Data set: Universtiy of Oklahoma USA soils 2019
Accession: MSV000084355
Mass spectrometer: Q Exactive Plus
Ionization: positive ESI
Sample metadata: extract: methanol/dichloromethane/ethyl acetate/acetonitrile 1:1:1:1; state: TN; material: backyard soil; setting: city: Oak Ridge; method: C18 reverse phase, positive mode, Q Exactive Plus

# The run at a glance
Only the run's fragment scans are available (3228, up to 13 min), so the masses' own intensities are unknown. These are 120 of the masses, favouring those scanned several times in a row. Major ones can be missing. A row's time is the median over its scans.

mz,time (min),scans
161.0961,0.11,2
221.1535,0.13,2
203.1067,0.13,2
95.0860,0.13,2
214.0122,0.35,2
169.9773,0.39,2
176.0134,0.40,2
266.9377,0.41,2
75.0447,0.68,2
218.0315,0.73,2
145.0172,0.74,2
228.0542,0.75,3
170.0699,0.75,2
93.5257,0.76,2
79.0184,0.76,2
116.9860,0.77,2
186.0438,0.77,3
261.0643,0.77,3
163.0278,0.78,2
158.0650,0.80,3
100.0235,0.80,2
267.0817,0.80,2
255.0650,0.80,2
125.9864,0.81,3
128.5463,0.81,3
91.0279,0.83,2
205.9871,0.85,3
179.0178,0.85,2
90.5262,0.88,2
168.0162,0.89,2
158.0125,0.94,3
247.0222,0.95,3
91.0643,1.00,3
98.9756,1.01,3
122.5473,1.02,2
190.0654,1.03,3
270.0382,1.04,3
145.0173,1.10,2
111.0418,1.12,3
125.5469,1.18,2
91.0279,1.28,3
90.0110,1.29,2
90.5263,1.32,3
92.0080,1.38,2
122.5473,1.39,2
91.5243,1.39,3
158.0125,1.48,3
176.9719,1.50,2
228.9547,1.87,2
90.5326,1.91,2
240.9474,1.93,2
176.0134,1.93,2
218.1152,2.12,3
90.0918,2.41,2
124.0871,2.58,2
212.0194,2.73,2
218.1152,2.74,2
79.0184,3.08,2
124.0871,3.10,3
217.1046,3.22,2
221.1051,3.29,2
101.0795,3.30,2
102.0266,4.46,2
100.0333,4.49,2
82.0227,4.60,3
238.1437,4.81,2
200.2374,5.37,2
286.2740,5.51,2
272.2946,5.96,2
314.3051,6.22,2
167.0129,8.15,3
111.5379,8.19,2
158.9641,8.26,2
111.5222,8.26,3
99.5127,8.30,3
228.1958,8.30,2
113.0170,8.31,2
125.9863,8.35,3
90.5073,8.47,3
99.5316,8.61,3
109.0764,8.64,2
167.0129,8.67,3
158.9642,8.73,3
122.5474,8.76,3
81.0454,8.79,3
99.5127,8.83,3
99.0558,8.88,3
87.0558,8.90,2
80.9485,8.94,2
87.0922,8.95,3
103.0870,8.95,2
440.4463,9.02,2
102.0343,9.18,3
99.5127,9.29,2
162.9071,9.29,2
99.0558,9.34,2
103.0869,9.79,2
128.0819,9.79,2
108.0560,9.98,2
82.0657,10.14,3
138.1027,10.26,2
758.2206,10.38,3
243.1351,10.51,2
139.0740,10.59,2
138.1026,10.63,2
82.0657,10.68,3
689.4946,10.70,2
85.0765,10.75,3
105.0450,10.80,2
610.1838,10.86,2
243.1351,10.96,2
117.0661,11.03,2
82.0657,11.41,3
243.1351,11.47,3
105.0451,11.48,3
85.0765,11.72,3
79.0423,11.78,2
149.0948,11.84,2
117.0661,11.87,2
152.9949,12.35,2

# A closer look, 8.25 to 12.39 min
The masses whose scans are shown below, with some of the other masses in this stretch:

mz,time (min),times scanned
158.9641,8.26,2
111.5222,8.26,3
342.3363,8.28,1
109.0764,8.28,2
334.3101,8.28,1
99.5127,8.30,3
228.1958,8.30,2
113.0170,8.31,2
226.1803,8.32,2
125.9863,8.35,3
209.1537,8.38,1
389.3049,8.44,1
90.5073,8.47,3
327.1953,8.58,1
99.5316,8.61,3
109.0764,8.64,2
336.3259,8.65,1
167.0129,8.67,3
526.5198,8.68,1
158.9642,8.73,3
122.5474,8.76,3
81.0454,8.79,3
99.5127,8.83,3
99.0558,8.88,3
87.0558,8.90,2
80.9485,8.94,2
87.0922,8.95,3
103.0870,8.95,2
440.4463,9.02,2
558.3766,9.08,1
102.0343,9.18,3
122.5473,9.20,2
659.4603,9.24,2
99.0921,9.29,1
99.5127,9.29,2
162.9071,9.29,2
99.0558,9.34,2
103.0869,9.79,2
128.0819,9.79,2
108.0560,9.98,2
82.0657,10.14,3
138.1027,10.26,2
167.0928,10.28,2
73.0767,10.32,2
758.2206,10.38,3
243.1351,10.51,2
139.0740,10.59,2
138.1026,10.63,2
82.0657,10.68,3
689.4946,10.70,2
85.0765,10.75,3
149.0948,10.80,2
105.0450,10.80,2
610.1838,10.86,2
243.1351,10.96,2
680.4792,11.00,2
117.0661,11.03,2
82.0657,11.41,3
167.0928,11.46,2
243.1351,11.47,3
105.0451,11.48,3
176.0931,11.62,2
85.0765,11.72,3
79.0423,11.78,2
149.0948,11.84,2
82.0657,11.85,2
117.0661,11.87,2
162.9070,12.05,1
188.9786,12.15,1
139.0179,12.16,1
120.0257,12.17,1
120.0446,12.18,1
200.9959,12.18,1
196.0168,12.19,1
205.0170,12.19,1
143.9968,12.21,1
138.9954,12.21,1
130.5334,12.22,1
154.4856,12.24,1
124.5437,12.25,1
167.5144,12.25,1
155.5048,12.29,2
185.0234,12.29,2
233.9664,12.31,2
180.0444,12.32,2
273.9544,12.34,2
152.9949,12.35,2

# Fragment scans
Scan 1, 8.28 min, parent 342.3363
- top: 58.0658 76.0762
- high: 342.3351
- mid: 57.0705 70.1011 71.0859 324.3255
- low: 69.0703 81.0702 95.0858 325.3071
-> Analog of Lauric isopropanolamide (CCCCCCCCCCCC(=O)NCC(C)O); mass difference +84.0939, +C6H12. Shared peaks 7, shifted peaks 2. Formula C21H43NO2, [M+H]+. Most simply C6H12 more (longer chain), position undetermined.
Peak assignments: 57.0705 C4H9+; 58.0658 C3H8N+; 69.0703 C5H9+; 71.0859 C5H11+; 76.0762 C3H10NO+; 81.0702 C6H9+; 95.0858 C7H11+; 324.3255 C21H42NO+ (H2O lost); 342.3351 C21H44NO2+ precursor

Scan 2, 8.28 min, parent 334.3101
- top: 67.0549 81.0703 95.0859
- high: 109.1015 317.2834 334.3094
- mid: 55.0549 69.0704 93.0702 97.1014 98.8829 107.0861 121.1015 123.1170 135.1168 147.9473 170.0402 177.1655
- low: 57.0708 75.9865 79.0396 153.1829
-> Ion formula C22H40NO+; adduct and structure open. Confidence 1.00.
Peak assignments: 55.0549 C4H7+; 57.0708 C4H9+; 67.0549 C5H7+; 69.0704 C5H9+; 81.0703 C6H9+; 93.0702 C7H9+; 95.0859 C7H11+; 97.1014 C7H13+; 107.0861 C8H11+; 109.1015 C8H13+; 121.1015 C9H13+; 123.1170 C9H15+; 135.1168 C10H15+; 317.2834 C22H37O+ (NH3 lost); 334.3094 C22H40NO+ precursor

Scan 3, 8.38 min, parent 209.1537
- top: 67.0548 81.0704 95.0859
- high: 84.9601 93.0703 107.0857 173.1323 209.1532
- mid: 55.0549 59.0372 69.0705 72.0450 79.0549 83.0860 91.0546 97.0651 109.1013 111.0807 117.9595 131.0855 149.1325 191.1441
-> Ion formula C13H21O2+; adduct and structure open. Confidence 1.00.
Peak assignments: 55.0549 C4H7+; 67.0548 C5H7+; 69.0705 C5H9+; 79.0549 C6H7+; 81.0704 C6H9+; 83.0860 C6H11+; 91.0546 C7H7+; 93.0703 C7H9+; 95.0859 C7H11+; 97.0651 C6H9O+; 107.0857 C8H11+; 109.1013 C8H13+; 111.0807 C7H11O+ (C6H10O lost); 131.0855 C10H11+; 149.1325 C11H17+ (C2H4O2 lost); 173.1323 C13H17+ (2 H2O lost); 191.1441 C13H19O+ (H2O lost); 209.1532 C13H21O2+ precursor

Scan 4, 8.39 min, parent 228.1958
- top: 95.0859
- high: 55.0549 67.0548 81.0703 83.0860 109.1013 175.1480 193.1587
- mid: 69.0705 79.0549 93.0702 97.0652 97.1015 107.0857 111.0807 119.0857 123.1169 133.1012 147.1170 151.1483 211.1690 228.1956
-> Ion formula C13H26NO2+; adduct and structure open. Confidence 0.93.
Peak assignments: 55.0549 C4H7+; 67.0548 C5H7+; 69.0705 C5H9+; 79.0549 C6H7+; 81.0703 C6H9+; 83.0860 C6H11+; 93.0702 C7H9+; 95.0859 C7H11+; 97.0652 C6H9O+; 97.1015 C7H13+; 107.0857 C8H11+; 109.1013 C8H13+; 111.0807 C7H11O+; 119.0857 C9H11+; 123.1169 C9H15+; 133.1012 C10H13+; 147.1170 C11H15+; 151.1483 C11H19+ (C2H7NO2 lost); 175.1480 C13H19+ (2 H2O + NH3 lost); 193.1587 C13H21O+ (H2O + NH3 lost); 211.1690 C13H23O2+ (NH3 lost); 228.1956 C13H26NO2+ precursor

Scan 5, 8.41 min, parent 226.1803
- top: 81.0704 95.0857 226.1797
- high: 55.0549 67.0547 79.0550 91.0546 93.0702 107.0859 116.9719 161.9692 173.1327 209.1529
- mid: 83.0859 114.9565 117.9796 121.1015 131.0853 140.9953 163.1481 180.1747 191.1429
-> Ion formula C13H24NO2+; adduct and structure open. Confidence 1.00.
Peak assignments: 55.0549 C4H7+; 67.0547 C5H7+; 79.0550 C6H7+; 81.0704 C6H9+; 83.0859 C6H11+; 91.0546 C7H7+; 93.0702 C7H9+; 95.0857 C7H11+; 107.0859 C8H11+; 121.1015 C9H13+; 131.0853 C10H11+; 163.1481 C12H19+ (CH5NO2 lost); 173.1327 C13H17+ (2 H2O + NH3 lost); 180.1747 C12H22N+ (CH2O2 lost); 191.1429 C13H19O+ (H2O + NH3 lost); 209.1529 C13H21O2+ (NH3 lost); 226.1797 C13H24NO2+ precursor

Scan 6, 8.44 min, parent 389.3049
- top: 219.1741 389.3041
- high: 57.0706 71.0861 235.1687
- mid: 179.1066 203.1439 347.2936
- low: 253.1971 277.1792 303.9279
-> Ion formula C25H41O3+; adduct and structure open. Confidence 0.98.
Peak assignments: 57.0706 C4H9+; 71.0861 C5H11+; 179.1066 C11H15O2+; 203.1439 C14H19O+; 219.1741 C15H23O+; 235.1687 C15H23O2+; 277.1792 C17H25O3+; 347.2936 C23H39O2+ (C2H2O lost); 389.3041 C25H41O3+ precursor

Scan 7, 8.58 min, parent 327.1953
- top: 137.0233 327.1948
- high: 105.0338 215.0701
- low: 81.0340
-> Level 2: Octabenzone | C21H26O3 | [M+H]+ | CCCCCCCCOc1ccc(C(=O)c2ccccc2)c(O)c1 Isomers are not excluded. (Benzene and substituted derivatives).
Peak assignments: 81.0340 C5H5O+; 105.0338 C7H5O+ benzoyl; 137.0233 C7H5O3+; 215.0701 C13H11O3+ from *Oc1ccc(C(=O)c2ccccc2)c(O)c1; 327.1948 C21H27O3+ precursor

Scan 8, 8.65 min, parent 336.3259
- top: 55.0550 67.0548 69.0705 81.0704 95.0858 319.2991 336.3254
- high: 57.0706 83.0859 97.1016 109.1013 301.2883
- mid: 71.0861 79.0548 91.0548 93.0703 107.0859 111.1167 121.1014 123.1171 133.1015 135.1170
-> Ion formula C22H42NO+; adduct and structure open. Confidence 0.99.
Peak assignments: 55.0550 C4H7+; 57.0706 C4H9+; 67.0548 C5H7+; 69.0705 C5H9+; 71.0861 C5H11+; 79.0548 C6H7+; 81.0704 C6H9+; 83.0859 C6H11+; 91.0548 C7H7+; 93.0703 C7H9+; 95.0858 C7H11+; 97.1016 C7H13+; 107.0859 C8H11+; 109.1013 C8H13+; 111.1167 C8H15+; 121.1014 C9H13+; 123.1171 C9H15+; 133.1015 C10H13+; 135.1170 C10H15+; 301.2883 C22H37+ (H2O + NH3 lost); 319.2991 C22H39O+ (NH3 lost); 336.3254 C22H42NO+ precursor

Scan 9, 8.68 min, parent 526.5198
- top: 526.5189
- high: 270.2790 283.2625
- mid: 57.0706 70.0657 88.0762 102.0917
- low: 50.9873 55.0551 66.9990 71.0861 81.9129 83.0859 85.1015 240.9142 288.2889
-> Ion formula C33H68NO3+; adduct and structure open. Confidence 0.98.
Peak assignments: 57.0706 C4H9+; 71.0861 C5H11+; 85.1015 C6H13+; 270.2790 C17H36NO+; 283.2625 C18H35O2+; 288.2889 C17H38NO2+; 526.5189 C33H68NO3+ precursor

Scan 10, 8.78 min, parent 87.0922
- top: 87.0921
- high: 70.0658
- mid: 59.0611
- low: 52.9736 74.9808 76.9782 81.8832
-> Ion formula C4H11N2+; adduct and structure open. Confidence 1.00.
Candidates for C4H10N2 [M+H]+, with the chance of each: 0.08 2-methylcyclopropane-1,1-diamine, CC1CC1(N)N; 0.05 azetidin-1-ylmethanamine, NCN1CCC1; 0.04 2-methylazetidin-2-amine, CC1(N)CCN1; 0.83 not listed
Peak assignments: 59.0611 C2H7N2+ (C2H4 lost); 70.0658 C4H8N+ (NH3 lost); 87.0921 C4H11N2+ precursor

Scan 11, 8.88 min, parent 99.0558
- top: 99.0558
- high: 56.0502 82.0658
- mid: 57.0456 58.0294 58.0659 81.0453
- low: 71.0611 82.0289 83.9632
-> C4H7N2O+; most likely C4H6N2O as [M+H]+. No structure assigned. Confidence 0.90.
Peak assignments: 56.0502 C3H6N+ (HNCO lost); 57.0456 C2H5N2+ (C2H2O lost); 58.0294 C2H4NO+ (C2H3N lost); 71.0611 C3H7N2+ (CO lost); 81.0453 C4H5N2+ (H2O lost); 82.0289 C4H4NO+ (NH3 lost); 99.0558 C4H7N2O+ precursor

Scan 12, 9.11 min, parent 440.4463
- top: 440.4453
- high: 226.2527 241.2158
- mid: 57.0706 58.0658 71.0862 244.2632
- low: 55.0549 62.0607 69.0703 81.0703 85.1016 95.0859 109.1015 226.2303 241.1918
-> C28H58NO2+; most likely C28H57NO2 as [M+H]+. No structure assigned. Confidence 0.99. Class: Fatty Acyls.
Peak assignments: 55.0549 C4H7+; 57.0706 C4H9+; 58.0658 C3H8N+; 71.0862 C5H11+; 85.1016 C6H13+; 95.0859 C7H11+; 226.2527 C15H32N+; 241.2158 C15H29O2+; 244.2632 C15H34NO+; 440.4453 C28H58NO2+ precursor

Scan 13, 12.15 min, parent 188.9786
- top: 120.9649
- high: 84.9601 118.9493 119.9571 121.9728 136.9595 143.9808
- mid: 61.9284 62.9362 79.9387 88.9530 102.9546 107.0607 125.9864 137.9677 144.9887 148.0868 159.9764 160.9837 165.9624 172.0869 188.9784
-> Reads as inorganic or metal-containing ion. Confidence 0.80.

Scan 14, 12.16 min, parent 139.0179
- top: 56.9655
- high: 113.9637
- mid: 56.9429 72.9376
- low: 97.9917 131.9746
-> Reads as inorganic or metal-containing ion. Confidence 0.80.

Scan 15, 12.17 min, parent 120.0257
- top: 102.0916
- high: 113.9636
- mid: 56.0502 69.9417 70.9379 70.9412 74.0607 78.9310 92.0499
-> Unassigned.

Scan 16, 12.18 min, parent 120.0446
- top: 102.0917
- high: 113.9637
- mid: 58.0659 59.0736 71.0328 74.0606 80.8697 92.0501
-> Tentative composition C7H6NO+. The call may need more than this one scan.

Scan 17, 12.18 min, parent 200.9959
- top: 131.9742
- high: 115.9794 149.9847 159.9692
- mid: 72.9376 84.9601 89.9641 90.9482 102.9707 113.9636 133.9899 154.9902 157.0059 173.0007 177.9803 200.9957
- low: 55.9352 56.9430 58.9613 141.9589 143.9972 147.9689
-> Reads as inorganic or metal-containing ion. Confidence 0.80.

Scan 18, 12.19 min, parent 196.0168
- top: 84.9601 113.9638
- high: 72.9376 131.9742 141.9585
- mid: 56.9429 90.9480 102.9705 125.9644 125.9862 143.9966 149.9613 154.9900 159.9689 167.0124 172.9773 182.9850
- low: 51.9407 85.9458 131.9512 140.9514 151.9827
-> Reads as inorganic or metal-containing ion. Confidence 0.80.

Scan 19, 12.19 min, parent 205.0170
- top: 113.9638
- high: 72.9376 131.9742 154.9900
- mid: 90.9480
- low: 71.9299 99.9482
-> Reads as inorganic or metal-containing ion. Confidence 0.80.

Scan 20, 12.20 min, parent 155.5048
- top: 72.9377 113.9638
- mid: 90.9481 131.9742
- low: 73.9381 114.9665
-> Reads as inorganic or metal-containing ion. Confidence 0.80.

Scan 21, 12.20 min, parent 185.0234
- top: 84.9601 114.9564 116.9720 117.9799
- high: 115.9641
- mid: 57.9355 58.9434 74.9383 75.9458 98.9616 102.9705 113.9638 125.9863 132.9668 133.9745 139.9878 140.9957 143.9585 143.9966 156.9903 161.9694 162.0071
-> Reads as inorganic or metal-containing ion. Confidence 0.80.

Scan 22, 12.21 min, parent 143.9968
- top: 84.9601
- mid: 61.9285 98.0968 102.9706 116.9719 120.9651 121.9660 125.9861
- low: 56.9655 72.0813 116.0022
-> Reads as inorganic or metal-containing ion. Confidence 0.80.

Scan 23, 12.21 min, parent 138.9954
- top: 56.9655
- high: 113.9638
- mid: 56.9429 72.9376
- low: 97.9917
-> Reads as inorganic or metal-containing ion. Confidence 0.80.

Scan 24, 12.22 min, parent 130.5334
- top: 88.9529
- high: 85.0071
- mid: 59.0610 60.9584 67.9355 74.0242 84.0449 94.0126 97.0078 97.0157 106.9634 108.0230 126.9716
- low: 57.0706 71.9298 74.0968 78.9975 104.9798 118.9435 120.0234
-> Not annotated.

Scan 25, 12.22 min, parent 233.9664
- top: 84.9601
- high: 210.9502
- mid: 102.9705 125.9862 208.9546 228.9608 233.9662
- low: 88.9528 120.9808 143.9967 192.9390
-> Reads as inorganic or metal-containing ion. Confidence 0.80.

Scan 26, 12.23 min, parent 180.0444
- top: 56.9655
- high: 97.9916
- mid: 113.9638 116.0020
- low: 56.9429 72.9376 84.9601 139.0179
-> Reads as calcium adduct ion (CaC6H10N3O+). Confidence 0.94.

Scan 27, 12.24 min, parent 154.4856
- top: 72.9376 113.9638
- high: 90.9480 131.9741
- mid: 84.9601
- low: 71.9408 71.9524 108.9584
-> Reads as inorganic or metal-containing ion. Confidence 0.80.

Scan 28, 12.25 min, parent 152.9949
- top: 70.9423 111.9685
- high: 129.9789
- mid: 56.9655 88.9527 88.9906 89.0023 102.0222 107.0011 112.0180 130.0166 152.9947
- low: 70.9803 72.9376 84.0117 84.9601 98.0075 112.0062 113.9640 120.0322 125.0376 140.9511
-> Reads as inorganic or metal-containing ion. Confidence 0.80.

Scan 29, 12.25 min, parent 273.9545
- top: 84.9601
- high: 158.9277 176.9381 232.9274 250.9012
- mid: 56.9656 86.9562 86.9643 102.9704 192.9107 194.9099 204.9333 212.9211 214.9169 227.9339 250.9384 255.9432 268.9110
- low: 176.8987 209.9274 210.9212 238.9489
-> Reads as inorganic or metal-containing ion. Confidence 0.80.

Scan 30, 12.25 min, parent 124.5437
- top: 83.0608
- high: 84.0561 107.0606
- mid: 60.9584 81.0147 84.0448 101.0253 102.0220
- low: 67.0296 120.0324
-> No confident match or formula.

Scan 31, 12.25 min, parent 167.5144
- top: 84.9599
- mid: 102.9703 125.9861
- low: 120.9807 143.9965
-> Reads as inorganic or metal-containing ion. Confidence 0.80.

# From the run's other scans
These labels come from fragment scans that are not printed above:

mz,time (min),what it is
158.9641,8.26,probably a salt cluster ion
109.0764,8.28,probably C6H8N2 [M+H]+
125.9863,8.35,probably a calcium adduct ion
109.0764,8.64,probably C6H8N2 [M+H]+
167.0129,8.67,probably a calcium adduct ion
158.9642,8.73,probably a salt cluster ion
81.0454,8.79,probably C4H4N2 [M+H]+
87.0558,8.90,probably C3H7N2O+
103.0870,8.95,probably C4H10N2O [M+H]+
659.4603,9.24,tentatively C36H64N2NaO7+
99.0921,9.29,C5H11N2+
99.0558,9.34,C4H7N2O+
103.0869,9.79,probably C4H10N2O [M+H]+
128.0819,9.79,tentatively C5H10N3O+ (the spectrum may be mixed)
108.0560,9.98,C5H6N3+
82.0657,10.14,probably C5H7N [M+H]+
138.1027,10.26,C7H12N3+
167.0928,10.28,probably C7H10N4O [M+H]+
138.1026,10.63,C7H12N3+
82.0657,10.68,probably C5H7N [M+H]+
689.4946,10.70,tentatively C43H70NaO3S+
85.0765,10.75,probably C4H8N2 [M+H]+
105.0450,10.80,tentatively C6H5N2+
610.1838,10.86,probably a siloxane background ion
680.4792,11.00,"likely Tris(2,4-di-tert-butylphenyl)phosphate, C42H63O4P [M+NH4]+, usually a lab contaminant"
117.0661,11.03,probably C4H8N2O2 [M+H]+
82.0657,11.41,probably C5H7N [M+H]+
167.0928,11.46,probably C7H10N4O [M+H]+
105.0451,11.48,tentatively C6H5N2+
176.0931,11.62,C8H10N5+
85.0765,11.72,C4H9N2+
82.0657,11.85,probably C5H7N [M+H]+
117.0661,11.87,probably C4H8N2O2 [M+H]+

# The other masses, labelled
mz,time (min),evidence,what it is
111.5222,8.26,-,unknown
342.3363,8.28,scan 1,probably C21H43NO2 [M+H]+
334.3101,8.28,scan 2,C22H40NO+
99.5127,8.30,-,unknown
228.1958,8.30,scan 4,C13H26NO2+
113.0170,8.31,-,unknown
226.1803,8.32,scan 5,C13H24NO2+
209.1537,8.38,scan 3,C13H21O2+
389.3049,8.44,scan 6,C25H41O3+
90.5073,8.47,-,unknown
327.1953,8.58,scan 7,"putatively Octabenzone, C21H26O3 [M+H]+, usually a lab contaminant"
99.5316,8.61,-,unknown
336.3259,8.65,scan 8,C22H42NO+
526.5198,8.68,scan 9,C33H68NO3+
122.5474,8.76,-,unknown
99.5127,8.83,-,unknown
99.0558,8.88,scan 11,probably C4H6N2O [M+H]+
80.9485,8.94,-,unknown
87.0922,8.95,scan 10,C4H11N2+
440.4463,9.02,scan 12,probably C28H57NO2 [M+H]+
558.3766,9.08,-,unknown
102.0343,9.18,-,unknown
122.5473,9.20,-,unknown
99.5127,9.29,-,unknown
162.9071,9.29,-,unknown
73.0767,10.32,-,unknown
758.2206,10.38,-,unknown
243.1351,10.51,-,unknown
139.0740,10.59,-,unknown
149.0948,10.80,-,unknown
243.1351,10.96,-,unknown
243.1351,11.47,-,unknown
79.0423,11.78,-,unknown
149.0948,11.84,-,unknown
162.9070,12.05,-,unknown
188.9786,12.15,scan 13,probably an inorganic or metal-containing ion
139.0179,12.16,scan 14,probably an inorganic or metal-containing ion
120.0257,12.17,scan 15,unknown
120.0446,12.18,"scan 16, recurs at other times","tentatively C7H6NO+ (perhaps background, or a peak's tail)"
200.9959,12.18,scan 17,probably an inorganic or metal-containing ion
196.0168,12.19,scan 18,probably an inorganic or metal-containing ion
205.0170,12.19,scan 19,probably an inorganic or metal-containing ion
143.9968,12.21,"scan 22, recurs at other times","probably an inorganic or metal-containing ion (perhaps background, or a peak's tail)"
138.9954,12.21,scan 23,probably an inorganic or metal-containing ion
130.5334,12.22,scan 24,unknown
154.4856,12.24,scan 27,probably an inorganic or metal-containing ion
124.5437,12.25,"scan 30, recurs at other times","unknown (perhaps background, or a peak's tail)"
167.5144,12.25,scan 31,probably an inorganic or metal-containing ion
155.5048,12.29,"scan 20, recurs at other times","probably an inorganic or metal-containing ion (perhaps background, or a peak's tail)"
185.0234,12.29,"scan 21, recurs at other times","probably an inorganic or metal-containing ion (perhaps background, or a peak's tail)"
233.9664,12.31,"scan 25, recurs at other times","probably an inorganic or metal-containing ion (perhaps background, or a peak's tail)"
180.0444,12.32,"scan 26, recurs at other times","probably a calcium adduct ion (perhaps background, or a peak's tail)"
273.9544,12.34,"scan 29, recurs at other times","probably an inorganic or metal-containing ion (perhaps background, or a peak's tail)"
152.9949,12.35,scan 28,probably an inorganic or metal-containing ion